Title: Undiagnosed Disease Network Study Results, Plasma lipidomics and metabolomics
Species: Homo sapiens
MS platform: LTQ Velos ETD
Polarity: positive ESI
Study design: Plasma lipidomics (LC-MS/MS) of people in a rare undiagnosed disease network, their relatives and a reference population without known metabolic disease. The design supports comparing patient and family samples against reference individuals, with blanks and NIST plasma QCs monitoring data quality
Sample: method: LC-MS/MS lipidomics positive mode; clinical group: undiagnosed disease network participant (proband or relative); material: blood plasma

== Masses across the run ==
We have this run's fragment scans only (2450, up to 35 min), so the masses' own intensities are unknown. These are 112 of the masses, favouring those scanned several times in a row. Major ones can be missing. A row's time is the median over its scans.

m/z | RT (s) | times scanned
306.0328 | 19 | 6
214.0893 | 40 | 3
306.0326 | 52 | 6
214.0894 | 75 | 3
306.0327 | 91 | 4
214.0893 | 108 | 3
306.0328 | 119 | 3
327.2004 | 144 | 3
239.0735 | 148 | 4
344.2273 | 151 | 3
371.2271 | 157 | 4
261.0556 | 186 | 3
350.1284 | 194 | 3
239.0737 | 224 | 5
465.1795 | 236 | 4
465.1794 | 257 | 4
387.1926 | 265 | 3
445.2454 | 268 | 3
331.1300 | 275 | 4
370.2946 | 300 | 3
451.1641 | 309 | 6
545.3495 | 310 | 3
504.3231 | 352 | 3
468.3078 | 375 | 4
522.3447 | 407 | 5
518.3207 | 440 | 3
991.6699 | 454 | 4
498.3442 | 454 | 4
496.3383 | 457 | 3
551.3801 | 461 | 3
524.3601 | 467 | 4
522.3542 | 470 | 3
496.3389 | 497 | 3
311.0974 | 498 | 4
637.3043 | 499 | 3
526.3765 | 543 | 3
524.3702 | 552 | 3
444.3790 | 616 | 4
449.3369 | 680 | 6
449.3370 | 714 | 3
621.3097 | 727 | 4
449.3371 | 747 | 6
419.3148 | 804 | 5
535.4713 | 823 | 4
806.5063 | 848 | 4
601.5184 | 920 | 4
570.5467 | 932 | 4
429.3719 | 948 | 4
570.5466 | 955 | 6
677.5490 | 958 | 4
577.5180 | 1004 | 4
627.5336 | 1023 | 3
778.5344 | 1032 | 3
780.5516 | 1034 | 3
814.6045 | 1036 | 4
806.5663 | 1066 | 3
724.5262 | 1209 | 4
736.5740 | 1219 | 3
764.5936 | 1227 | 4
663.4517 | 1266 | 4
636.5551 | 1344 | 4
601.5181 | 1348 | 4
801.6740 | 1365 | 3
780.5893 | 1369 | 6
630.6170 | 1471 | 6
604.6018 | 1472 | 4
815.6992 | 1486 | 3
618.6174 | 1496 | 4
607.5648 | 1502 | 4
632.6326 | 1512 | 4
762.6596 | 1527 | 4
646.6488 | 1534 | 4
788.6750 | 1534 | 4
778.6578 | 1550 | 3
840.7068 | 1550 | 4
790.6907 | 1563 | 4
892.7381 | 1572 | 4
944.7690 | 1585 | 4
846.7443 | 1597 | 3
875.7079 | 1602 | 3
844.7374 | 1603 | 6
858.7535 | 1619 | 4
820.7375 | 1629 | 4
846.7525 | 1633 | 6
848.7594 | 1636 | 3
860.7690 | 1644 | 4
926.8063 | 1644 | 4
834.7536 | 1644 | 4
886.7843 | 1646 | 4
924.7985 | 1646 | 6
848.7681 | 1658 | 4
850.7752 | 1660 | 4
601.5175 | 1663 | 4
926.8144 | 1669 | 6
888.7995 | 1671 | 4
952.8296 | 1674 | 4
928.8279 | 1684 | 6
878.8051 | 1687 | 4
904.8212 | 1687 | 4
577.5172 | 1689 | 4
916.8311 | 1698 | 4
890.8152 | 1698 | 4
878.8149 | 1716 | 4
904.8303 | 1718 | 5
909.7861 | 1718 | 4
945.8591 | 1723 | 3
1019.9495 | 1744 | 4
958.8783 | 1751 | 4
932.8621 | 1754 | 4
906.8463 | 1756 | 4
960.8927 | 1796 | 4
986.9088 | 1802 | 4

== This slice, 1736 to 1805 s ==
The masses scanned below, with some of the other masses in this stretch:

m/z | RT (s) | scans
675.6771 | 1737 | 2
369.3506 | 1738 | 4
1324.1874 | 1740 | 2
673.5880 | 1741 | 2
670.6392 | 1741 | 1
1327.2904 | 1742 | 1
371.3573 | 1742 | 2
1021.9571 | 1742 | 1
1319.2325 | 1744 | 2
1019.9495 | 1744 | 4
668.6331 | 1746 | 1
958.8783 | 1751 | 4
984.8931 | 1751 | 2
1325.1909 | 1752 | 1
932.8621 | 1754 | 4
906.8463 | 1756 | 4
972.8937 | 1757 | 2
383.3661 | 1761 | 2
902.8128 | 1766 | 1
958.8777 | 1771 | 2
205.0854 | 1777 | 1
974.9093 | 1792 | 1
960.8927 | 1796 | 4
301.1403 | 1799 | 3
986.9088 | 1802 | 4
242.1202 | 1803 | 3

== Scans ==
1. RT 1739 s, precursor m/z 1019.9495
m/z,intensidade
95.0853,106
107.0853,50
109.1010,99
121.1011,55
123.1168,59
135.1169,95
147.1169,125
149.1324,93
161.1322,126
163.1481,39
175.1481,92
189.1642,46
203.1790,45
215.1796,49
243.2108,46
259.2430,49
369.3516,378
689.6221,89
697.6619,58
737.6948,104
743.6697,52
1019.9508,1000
C72H123O2+; most likely C72H122O2 as [M+H]+. No structure assigned. This scan alone may not settle the call.
Assigned peaks: 95.0853: C7H11+; 107.0853: C8H11+; 109.1010: C8H13+; 121.1011: C9H13+; 123.1168: C9H15+; 135.1169: C10H15+; 147.1169: C11H15+; 149.1324: C11H17+; 161.1322: C12H17+; 163.1481: C12H19+; 175.1481: C13H19+; 189.1642: C14H21+; 203.1790: C15H23+; 215.1796: C16H23+; 243.2108: C18H27+; 259.2430: C19H31+; 369.3516: C27H45+; 689.6221: C48H81O2+; 697.6619: C51H85+; 737.6948: C54H89+; 743.6697: C52H87O2+; 1019.9508: C72H123O2+ precursor
Ranked candidates for C72H122O2 [M+H]+: CC(C)CCCC(C)C1CCC2C3CC=C4CC(CCCCCCCCC=CCCCCCCCC(=O)OC5CCC6(C)C(=CCC7C6CCC6(C)C(C(C)CCCC(C)C)CCC76)C5)CCC4(C)C3CCC12C, p=0.25; other, p=0.75

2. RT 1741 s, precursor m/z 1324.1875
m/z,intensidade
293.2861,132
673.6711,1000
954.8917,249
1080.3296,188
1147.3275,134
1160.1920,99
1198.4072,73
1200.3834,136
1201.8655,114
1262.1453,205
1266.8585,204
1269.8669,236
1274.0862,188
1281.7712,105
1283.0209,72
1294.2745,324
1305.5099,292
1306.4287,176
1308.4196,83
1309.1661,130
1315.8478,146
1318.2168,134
Ion formula C90H156NaO4+; adduct and structure open. Another ion of the same compound would help confirm this. Some main peaks are unassigned, so the spectrum may be mixed.

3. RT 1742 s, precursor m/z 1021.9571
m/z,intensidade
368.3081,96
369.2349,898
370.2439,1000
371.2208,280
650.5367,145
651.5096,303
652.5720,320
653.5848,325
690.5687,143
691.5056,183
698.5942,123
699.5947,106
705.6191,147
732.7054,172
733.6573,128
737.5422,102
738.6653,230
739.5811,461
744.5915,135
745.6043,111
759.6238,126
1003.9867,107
Tentative composition C72H123O2+. What was isolated is the M+2 isotope of that ion.

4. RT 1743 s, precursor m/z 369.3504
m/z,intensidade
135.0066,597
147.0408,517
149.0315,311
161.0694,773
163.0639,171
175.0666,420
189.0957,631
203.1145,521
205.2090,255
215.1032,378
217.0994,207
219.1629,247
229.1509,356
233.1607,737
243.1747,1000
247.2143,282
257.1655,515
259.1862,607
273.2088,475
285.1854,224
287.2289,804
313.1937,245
Ion formula C27H45+; adduct and structure open. This scan alone may not settle the call. Some main peaks are unassigned, so the spectrum may be mixed.

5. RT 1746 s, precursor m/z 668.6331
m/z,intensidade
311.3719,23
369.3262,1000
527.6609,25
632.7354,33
Tentative composition C45H82NO2+. This scan alone may not settle the call. Some main peaks are unassigned, so the spectrum may be mixed.

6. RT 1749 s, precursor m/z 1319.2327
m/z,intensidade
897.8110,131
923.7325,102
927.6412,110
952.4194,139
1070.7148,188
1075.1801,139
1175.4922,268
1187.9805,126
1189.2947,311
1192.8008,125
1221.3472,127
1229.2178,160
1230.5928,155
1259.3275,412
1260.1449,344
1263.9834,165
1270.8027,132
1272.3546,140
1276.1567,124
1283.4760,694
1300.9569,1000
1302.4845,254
Tentative composition C90H160NO4+. Another ion of the same compound would help confirm this.

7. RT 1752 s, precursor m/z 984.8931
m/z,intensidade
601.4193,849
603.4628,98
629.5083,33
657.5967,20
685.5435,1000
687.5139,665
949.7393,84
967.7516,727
Tentative composition C63H118NO6+. This scan alone may not settle the call. Some main peaks are unassigned, so the spectrum may be mixed.

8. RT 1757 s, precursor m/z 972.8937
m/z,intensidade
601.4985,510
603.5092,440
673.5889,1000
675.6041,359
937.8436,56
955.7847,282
Ion formula C62H118NO6+; adduct and structure open. Some main peaks are unassigned, so the spectrum may be mixed.

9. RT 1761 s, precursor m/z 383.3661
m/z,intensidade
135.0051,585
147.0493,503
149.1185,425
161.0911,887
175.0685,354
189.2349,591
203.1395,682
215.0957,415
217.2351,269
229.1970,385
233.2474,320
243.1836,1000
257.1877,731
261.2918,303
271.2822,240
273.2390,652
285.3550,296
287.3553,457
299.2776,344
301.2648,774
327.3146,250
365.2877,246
Ion formula C28H47+; adduct and structure open. This scan alone may not settle the call. Some main peaks are unassigned, so the spectrum may be mixed.

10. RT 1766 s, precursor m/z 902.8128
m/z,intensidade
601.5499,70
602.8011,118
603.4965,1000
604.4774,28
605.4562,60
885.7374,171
Tentative composition C57H108NO6+.
Assigned peaks: 603.4965: C38H67O5+

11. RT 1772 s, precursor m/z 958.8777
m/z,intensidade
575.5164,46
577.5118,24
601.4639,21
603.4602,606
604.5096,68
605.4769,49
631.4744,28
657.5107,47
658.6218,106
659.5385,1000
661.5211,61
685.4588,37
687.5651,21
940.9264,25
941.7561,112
Tentative composition C61H116NO6+. Some main peaks are unassigned, so the spectrum may be mixed.

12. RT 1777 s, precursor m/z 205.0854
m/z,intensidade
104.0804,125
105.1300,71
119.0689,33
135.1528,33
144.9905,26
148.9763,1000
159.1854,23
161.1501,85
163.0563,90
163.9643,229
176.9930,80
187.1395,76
Tentative composition C12H13O3+. This scan alone may not settle the call. Some main peaks are unassigned, so the spectrum may be mixed.

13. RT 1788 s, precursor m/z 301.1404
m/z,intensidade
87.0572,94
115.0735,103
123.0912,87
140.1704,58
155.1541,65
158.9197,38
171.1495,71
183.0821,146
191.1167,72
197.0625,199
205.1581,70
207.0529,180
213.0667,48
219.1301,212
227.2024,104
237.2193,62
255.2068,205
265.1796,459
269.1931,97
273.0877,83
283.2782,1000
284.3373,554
Tentative composition C16H22NaO4+. This scan alone may not settle the call.

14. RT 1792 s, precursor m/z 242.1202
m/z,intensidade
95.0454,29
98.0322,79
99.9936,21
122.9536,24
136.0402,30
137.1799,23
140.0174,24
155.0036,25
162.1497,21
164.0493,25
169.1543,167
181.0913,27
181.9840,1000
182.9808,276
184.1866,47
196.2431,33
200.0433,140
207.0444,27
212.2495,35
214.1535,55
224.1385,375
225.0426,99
Tentative composition C12H20NO2S+. This scan alone may not settle the call. Some main peaks are unassigned, so the spectrum may be mixed.

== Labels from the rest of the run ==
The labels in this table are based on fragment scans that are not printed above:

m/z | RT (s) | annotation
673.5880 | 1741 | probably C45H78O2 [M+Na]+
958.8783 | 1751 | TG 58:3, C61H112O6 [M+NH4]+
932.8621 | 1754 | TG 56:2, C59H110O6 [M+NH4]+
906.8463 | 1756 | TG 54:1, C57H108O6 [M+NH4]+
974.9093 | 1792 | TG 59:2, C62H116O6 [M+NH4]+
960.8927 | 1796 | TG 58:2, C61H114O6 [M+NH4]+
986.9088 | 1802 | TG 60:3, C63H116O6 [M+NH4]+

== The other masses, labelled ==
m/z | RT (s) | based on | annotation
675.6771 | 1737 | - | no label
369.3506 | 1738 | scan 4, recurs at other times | probably C27H45+ (the spectrum may be mixed) (perhaps background, or a peak's tail)
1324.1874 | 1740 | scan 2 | probably C90H156NaO4+ (the spectrum may be mixed)
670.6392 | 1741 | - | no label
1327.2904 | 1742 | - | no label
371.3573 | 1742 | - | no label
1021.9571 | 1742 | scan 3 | perhaps an isotope peak of C72H123O2+
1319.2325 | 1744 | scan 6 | tentatively C90H160NO4+
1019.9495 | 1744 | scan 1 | probably C72H122O2 [M+H]+
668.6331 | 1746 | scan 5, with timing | probably [M+NH4]+ of the molecule that gives 673.5880 (C45H78O2)
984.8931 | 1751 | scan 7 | tentatively C63H118NO6+ (the spectrum may be mixed)
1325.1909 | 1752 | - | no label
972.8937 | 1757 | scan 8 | probably C62H118NO6+ (the spectrum may be mixed)
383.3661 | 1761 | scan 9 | probably C28H47+ (the spectrum may be mixed)
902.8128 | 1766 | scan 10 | tentatively C57H108NO6+
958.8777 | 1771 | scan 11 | tentatively C61H116NO6+ (the spectrum may be mixed)
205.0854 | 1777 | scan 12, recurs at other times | tentatively C12H13O3+ (the spectrum may be mixed) (perhaps background, or a peak's tail)
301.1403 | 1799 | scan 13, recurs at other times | tentatively C16H22NaO4+ (perhaps background, or a peak's tail)
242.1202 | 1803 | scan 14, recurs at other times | tentatively C12H20NO2S+ (the spectrum may be mixed) (perhaps background, or a peak's tail)

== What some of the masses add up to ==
- At 1741 s, 2 masses probably come from one molecule, C45H78O2: 673.5880 [M+Na]+ and 668.6331 [M+NH4]+.